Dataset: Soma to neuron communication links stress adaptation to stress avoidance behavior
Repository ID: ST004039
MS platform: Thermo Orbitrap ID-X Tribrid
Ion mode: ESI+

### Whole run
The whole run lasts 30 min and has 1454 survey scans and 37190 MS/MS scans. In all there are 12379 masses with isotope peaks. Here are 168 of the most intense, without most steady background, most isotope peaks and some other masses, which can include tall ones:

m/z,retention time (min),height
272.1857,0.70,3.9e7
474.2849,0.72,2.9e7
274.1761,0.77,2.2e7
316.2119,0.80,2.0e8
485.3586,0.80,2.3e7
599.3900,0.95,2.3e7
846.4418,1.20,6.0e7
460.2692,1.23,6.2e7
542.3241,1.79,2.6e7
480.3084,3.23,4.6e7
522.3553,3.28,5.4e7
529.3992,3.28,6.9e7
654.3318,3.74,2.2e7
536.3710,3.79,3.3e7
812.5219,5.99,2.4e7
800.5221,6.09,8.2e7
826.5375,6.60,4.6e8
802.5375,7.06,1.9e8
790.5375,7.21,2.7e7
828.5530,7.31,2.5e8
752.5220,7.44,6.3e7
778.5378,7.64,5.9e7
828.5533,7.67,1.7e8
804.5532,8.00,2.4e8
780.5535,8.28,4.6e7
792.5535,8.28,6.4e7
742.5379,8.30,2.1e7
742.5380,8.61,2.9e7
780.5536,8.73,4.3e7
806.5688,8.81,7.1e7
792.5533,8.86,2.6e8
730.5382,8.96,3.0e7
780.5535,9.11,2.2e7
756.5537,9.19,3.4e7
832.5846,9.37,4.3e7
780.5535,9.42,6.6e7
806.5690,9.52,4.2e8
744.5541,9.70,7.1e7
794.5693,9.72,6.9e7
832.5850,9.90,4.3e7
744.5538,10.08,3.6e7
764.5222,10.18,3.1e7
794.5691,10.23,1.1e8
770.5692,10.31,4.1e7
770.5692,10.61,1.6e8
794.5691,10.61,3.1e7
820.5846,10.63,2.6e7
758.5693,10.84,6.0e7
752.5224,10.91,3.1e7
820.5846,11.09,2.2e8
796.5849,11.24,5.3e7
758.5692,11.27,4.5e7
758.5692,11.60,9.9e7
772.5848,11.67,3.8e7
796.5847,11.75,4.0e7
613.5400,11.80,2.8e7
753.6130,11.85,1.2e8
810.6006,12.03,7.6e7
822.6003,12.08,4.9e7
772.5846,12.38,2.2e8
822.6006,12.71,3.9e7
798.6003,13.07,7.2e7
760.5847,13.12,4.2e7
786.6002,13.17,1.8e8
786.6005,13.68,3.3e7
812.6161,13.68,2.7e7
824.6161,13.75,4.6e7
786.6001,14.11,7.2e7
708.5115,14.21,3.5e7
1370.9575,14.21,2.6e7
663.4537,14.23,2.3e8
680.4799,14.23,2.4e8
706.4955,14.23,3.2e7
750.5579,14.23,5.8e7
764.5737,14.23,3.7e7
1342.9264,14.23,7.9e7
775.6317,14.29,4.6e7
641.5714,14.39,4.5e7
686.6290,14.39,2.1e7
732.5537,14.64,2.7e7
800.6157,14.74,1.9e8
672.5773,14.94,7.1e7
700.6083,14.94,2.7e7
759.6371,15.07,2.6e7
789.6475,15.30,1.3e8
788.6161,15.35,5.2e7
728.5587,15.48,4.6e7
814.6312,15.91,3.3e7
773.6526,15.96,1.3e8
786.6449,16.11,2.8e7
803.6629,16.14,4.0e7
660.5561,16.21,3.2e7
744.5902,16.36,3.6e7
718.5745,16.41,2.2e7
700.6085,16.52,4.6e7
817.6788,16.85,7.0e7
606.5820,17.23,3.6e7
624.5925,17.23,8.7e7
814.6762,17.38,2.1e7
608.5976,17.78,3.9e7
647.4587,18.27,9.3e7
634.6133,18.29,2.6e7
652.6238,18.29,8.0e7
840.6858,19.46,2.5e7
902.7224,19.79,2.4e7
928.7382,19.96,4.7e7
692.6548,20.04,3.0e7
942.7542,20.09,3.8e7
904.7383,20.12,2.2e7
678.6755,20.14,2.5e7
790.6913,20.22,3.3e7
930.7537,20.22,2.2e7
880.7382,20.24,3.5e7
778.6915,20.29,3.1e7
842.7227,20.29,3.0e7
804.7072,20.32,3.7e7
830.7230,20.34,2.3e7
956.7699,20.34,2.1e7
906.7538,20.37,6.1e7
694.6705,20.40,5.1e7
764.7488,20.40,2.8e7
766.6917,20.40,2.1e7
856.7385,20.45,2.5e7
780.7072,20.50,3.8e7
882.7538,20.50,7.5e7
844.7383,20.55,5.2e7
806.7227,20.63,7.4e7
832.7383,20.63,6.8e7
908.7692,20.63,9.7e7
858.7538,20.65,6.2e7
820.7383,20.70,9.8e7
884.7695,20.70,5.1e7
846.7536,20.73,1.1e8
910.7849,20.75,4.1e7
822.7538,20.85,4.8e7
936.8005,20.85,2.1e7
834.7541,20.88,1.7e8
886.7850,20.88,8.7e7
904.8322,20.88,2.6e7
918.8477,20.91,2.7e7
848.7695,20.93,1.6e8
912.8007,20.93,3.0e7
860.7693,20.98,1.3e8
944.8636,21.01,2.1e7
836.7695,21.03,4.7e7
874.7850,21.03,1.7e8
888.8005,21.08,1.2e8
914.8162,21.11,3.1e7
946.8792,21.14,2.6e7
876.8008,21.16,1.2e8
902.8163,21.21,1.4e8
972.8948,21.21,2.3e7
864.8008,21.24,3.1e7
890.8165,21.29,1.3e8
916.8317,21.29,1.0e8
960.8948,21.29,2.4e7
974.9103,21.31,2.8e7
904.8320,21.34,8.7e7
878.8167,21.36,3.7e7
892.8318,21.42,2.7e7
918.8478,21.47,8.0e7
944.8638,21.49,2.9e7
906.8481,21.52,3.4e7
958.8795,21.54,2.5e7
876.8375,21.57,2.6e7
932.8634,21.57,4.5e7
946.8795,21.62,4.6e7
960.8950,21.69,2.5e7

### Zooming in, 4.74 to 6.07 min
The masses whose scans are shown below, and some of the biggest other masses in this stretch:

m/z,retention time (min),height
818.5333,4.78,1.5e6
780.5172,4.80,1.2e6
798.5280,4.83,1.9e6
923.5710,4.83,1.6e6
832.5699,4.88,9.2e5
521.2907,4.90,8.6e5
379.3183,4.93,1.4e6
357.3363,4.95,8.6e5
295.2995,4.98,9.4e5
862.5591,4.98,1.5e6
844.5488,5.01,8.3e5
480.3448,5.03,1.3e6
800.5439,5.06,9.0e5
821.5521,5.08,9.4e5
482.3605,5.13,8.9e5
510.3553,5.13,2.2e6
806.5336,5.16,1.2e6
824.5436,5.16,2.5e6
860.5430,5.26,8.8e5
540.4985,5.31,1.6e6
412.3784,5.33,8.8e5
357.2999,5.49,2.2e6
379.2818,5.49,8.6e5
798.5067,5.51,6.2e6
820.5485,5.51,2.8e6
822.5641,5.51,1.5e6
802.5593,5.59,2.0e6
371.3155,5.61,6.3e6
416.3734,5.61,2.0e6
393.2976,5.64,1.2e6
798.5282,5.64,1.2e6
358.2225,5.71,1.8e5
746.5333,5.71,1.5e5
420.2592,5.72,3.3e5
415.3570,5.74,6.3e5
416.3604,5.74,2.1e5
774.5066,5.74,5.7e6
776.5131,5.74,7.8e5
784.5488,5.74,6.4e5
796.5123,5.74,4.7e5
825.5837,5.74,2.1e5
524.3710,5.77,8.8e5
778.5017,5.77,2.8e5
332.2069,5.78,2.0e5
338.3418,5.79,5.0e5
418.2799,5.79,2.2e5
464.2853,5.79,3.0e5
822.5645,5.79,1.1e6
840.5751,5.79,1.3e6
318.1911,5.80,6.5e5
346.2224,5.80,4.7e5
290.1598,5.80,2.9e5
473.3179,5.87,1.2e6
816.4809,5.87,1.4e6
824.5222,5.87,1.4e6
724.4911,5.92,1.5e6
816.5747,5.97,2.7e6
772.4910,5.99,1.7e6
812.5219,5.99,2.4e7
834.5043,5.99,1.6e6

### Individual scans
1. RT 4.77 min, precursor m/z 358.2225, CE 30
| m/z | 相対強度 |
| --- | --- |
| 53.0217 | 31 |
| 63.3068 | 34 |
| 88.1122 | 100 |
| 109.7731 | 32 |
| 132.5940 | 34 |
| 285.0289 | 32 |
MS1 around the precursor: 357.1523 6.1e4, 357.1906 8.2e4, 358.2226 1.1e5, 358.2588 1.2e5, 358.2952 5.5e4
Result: Tentative composition C18H32NO6+. This scan alone may not settle the call. Much of the strong signal is not assigned to this ion. The spectrum may be mixed.

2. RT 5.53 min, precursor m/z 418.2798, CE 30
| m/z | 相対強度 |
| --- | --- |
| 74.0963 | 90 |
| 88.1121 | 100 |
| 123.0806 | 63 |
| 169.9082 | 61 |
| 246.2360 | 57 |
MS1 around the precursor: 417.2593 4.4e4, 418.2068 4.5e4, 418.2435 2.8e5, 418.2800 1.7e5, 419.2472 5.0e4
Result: Tentative composition C21H40NO7+. This scan alone may not settle the call. The spectrum may be mixed.
Annotated peaks:
  74.0963 C4H12N+
  88.1121 C5H14N+
  123.0806 C8H11O+

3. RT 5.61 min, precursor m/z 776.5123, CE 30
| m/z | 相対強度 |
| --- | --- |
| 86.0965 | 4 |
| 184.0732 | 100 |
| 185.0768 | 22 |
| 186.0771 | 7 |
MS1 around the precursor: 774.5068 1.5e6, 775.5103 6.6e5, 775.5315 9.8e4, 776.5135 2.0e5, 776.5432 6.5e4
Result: Tentative composition C44H73NO8P+. Class: Glycerophospholipids. What was isolated is the M+2 isotope of that ion.

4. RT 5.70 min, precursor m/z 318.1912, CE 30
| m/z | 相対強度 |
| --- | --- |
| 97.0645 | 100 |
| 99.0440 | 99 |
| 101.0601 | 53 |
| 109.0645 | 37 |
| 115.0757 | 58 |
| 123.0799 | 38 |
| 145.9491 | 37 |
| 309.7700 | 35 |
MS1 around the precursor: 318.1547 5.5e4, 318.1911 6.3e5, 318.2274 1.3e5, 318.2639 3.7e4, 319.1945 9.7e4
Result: Likely formula C15H24O6 ([M+NH4]+, ion C15H28NO6+).
Annotated peaks:
  97.0645 C6H9O+
  99.0440 C5H7O2+
  101.0601 C5H9O2+
  109.0645 C7H9O+
  115.0757 C6H11O2+
  123.0799 C8H11O+

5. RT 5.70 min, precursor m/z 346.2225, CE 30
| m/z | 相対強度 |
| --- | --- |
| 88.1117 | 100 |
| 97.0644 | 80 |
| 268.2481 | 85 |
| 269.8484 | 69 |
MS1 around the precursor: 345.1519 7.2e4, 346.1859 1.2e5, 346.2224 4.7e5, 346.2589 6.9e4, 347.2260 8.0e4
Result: Tentative composition C17H32NO6+. This scan alone may not settle the call.
Annotated peaks:
  88.1117 C5H14N+
  97.0644 C6H9O+

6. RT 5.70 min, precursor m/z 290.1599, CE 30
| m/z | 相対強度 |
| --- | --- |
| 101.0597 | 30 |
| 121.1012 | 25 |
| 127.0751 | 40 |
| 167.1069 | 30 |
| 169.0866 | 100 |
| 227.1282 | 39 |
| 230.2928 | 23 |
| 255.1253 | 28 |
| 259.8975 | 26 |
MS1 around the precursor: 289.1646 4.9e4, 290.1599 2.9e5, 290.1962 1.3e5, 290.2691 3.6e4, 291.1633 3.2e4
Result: Likely formula C13H20O6 ([M+NH4]+, ion C13H24NO6+).
Annotated peaks:
  101.0597 C5H9O2+
  121.1012 C9H13+
  127.0751 C7H11O2+
  167.1069 C10H15O2+
  169.0866 C9H13O3+
  227.1282 C12H19O4+ (loss of CH5NO2)

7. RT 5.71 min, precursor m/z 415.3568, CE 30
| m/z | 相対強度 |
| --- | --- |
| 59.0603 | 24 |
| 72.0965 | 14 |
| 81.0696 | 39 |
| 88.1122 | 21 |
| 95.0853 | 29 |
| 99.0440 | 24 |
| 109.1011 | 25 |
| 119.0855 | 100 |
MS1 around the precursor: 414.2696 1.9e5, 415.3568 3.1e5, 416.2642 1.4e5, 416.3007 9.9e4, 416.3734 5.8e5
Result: Composition C28H47O2+; not identified further.
Annotated peaks:
  81.0696 C6H9+
  95.0853 C7H11+
  99.0440 C5H7O2+
  109.1011 C8H13+
  119.0855 C9H11+

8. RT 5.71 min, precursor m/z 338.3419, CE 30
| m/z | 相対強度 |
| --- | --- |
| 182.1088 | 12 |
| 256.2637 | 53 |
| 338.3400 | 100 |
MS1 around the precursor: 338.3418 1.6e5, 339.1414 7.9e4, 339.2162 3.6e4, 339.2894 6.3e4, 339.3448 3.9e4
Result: Composition C22H44NO+; not identified further. This scan alone may not settle the call.
Annotated peaks:
  256.2637 C16H34NO+ (loss of C6H10)
  338.3400 precursor

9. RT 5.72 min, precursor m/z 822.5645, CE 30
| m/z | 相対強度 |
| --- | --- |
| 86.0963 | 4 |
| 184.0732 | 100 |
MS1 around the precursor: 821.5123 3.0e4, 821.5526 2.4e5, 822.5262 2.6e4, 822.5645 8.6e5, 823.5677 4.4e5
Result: Likely formula C46H80NO9P ([M+H]+, ion C46H81NO9P+). Class: Glycerophospholipids.
Annotated peaks:
  184.0732 C5H15NO4P+

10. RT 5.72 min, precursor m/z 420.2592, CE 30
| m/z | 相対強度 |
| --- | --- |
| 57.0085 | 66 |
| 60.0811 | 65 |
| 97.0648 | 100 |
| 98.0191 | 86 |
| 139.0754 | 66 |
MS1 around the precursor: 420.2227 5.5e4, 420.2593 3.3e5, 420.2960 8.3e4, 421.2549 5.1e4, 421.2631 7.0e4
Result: Tentative composition C20H38NO8+.
Annotated peaks:
  60.0811 C3H10N+
  97.0648 C6H9O+
  139.0754 C8H11O2+

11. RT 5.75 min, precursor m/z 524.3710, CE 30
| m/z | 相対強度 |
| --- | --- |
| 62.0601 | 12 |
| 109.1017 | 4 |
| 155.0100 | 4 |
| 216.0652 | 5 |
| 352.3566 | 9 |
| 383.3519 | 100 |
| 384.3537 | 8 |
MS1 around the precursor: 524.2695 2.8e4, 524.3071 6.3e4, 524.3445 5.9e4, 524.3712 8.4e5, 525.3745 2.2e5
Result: Lipid: LPE 21:0 (C26H54NO7P, [M+H]+). Branching and the place of the chain on the backbone are not determined.
Annotated peaks:
  62.0601 C2H8NO+
  109.1017 C8H13+
  352.3566 C23H46NO+
  383.3519 C24H47O3+

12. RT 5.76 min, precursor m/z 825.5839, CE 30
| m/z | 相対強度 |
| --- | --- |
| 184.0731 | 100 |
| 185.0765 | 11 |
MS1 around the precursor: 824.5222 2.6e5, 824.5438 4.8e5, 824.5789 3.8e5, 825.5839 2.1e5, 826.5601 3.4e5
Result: Likely the lipid PC 38:5;O (C46H82NO9P, [M+H]+). What was isolated is the M+1 isotope of that ion. The spectrum may be mixed.

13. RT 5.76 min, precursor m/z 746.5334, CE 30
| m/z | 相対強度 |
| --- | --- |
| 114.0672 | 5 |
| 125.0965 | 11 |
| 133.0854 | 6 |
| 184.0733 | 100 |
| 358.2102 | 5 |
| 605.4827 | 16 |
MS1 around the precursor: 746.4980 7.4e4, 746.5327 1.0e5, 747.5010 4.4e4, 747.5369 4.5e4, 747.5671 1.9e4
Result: Tentatively the lipid PC 32:2;O (C40H76NO9P, [M+H]+).
Annotated peaks:
  125.0965 C8H13O+
  184.0733 C5H15NO4P+

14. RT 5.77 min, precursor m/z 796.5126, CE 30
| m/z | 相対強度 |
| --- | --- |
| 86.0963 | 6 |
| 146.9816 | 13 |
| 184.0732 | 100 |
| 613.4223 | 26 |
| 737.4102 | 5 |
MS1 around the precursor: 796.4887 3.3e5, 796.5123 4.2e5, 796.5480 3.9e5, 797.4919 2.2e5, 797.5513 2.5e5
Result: Likely formula C43H74NO10P ([M+H]+, ion C43H75NO10P+). Class: Glycerophospholipids.
Annotated peaks:
  86.0963 C5H12N+
  184.0732 C5H15NO4P+

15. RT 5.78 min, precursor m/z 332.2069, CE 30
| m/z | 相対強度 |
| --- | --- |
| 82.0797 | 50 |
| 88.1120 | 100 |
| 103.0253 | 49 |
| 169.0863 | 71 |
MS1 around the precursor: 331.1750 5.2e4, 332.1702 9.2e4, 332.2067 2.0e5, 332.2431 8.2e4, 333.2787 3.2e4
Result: Tentative composition C16H30NO6+. This scan alone may not settle the call.
Annotated peaks:
  88.1120 C5H14N+
  169.0863 C9H13O3+

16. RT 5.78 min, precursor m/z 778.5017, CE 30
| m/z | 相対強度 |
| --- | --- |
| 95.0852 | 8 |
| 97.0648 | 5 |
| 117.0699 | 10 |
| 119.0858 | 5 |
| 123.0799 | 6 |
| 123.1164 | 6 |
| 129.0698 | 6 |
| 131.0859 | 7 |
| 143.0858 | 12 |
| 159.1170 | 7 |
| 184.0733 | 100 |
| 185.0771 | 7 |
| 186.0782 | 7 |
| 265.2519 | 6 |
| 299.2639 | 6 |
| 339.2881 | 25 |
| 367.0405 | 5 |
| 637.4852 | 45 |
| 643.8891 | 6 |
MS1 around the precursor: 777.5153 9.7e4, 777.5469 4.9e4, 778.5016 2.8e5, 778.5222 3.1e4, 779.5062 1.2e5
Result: Tentative composition C43H73NO9P+. Class: Glycerophospholipids.
Annotated peaks:
  95.0852 C7H11+
  97.0648 C6H9O+
  117.0699 C9H9+
  119.0858 C9H11+
  123.0799 C8H11O+
  123.1164 C9H15+
  129.0698 C10H9+
  131.0859 C10H11+
  143.0858 C11H11+
  159.1170 C12H15+
  184.0733 C5H15NO4P+
  265.2519 C18H33O+
  339.2881 C21H39O3+

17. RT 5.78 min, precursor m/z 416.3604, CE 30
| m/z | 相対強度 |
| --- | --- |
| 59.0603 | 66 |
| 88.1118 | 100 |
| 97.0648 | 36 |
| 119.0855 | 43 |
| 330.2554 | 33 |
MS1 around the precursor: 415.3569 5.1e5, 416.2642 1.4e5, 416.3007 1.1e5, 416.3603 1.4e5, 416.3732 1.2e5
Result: Tentative composition C28H47O2+. What was isolated is the M+1 isotope of that ion. The spectrum may be mixed.

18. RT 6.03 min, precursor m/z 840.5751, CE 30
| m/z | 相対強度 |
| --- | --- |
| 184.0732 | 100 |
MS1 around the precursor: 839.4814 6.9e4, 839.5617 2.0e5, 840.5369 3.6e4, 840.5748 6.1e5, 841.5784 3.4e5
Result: Tentative composition C46H83NO10P+. Class: Glycerophospholipids.
Chance of each structure for C46H83NO10P [M+H]+:
  CCCCCC=CCC1OC1CCCCCCCC(=O)OC(COC(=O)CCCCCCCCCCc1oc(CCC)c(C)c1C)COP(=O)(O)OCC[N+](C)(C)C: 4%
  CCCCCC=CCC1OC1CCCCCCCC(=O)OC(COC(=O)CCCCCCCCc1oc(CCCCC)c(C)c1C)COP(=O)(O)OCC[N+](C)(C)C: 4%
  CCCCCC=CCC1OC1CCCCCCCC(=O)OCC(COP(=O)(O)OCC[N+](C)(C)C)OC(=O)CCCCCCCCCCc1oc(CCC)c(C)c1C: 4%
  CCCCCC1OC1CC=CCCCCCCCC(=O)OCC(COP(=O)(O)OCC[N+](C)(C)C)OC(=O)CCCCCCCCCCc1oc(CCC)c(C)c1C: 3%
  not listed: 85%
Annotated peaks:
  184.0732 C5H15NO4P+

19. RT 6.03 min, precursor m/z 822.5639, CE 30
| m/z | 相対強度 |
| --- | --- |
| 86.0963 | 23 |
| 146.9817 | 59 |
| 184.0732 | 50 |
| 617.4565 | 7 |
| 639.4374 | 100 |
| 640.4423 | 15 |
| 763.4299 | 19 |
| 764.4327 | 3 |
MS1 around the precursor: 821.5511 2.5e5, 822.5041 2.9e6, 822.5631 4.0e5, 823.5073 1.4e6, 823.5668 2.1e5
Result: Tentatively the lipid PC 38:6;O (C46H80NO9P, [M+H]+). This spectrum alone may not be enough to confirm it. The spectrum may be mixed.
Annotated peaks:
  86.0963 C5H12N+
  184.0732 C5H15NO4P+
  639.4374 C36H64O7P+

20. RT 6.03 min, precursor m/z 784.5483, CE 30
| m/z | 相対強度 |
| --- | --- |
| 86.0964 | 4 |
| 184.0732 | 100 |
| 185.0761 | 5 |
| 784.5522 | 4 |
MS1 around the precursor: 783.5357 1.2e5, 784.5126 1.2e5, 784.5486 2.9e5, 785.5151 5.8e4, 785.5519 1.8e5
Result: Tentative composition C43H79NO9P+.
Annotated peaks:
  86.0964 C5H12N+
  184.0732 C5H15NO4P+
  784.5522 precursor

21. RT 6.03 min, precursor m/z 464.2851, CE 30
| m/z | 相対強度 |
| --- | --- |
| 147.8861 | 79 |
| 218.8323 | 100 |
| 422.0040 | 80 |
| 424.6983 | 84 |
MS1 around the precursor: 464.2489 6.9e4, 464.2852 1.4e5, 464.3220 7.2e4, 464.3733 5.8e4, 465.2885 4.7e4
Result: Tentative composition C22H42NO9+. Another ion of the same compound would help confirm this. Much of the strong signal is not assigned to this ion. The spectrum may be mixed.

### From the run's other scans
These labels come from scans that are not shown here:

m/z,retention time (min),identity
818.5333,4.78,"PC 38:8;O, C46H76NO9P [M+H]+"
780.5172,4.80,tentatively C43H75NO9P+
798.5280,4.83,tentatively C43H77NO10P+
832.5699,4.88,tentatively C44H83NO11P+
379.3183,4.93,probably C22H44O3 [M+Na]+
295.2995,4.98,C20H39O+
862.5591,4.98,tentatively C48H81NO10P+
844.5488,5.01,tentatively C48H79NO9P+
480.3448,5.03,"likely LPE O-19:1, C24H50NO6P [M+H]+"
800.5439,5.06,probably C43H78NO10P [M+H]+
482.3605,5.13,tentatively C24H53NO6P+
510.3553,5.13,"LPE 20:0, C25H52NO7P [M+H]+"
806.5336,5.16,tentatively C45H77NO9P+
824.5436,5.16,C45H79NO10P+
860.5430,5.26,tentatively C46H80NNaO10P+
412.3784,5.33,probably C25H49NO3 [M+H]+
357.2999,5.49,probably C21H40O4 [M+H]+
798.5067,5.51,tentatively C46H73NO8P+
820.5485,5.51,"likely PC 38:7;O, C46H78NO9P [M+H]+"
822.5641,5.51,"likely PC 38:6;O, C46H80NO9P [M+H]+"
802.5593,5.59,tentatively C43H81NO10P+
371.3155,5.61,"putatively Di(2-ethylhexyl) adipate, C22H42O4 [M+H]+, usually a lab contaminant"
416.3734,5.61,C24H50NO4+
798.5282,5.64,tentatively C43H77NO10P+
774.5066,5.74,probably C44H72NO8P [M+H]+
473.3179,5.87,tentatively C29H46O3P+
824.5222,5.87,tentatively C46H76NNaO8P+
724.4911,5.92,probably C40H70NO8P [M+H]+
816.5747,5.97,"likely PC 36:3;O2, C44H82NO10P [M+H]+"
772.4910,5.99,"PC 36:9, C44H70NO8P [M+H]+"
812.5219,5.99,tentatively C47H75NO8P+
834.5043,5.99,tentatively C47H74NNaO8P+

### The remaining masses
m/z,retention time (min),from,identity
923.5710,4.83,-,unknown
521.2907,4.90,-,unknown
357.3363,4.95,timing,probably [M+H]+ of the molecule that gives 379.3183 (C22H44O3)
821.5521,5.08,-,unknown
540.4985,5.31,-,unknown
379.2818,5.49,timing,probably [M+Na]+ of the molecule that gives 357.2999 (C21H40O4)
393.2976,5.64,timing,"probably [M+Na]+ of the molecule that gives 371.3155 (putatively Di(2-ethylhexyl) adipate), usually a lab contaminant"
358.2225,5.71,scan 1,tentatively C18H32NO6+ (the spectrum may be mixed)
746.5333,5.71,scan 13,"tentatively PC 32:2;O, C40H76NO9P [M+H]+"
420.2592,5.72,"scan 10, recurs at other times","tentatively C20H38NO8+ (perhaps background, or a peak's tail)"
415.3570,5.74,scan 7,C28H47O2+
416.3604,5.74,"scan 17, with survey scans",probably an isotope peak of 415.3570
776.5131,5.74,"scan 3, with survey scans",probably an isotope peak of 774.5066
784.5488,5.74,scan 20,tentatively C43H79NO9P+
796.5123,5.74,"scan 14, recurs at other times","probably C43H74NO10P [M+H]+ (perhaps background, or a peak's tail)"
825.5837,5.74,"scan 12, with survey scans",probably an isotope peak of 824.5787
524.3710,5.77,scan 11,"LPE 21:0, C26H54NO7P [M+H]+"
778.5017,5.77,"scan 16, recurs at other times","tentatively C43H73NO9P+ (perhaps background, or a peak's tail)"
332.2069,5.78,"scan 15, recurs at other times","tentatively C16H30NO6+ (perhaps background, or a peak's tail)"
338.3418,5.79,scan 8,probably C22H44NO+
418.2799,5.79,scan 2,tentatively C21H40NO7+ (the spectrum may be mixed)
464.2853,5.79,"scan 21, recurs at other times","tentatively C22H42NO9+ (the spectrum may be mixed) (perhaps background, or a peak's tail)"
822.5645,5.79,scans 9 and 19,"tentatively PC 38:6;O, C46H80NO9P [M+H]+ (the spectrum may be mixed)"
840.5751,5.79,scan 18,tentatively C46H83NO10P+
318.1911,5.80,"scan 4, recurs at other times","probably C15H24O6 [M+NH4]+ (perhaps background, or a peak's tail)"
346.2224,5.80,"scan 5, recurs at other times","tentatively C17H32NO6+ (perhaps background, or a peak's tail)"
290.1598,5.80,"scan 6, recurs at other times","probably C13H20O6 [M+NH4]+ (perhaps background, or a peak's tail)"
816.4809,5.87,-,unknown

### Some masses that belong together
- At 4.93 min, 2 masses probably come from one molecule, C22H44O3: 379.3183 [M+Na]+ and 357.3363 [M+H]+.
- At 5.49 min, 2 masses probably come from one molecule, C21H40O4: 357.2999 [M+H]+ and 379.2818 [M+Na]+.
- At 5.61 min, 2 masses probably come from one molecule, putatively Di(2-ethylhexyl) adipate (C22H42O4), usually a lab contaminant: 371.3155 [M+H]+ and 393.2976 [M+Na]+.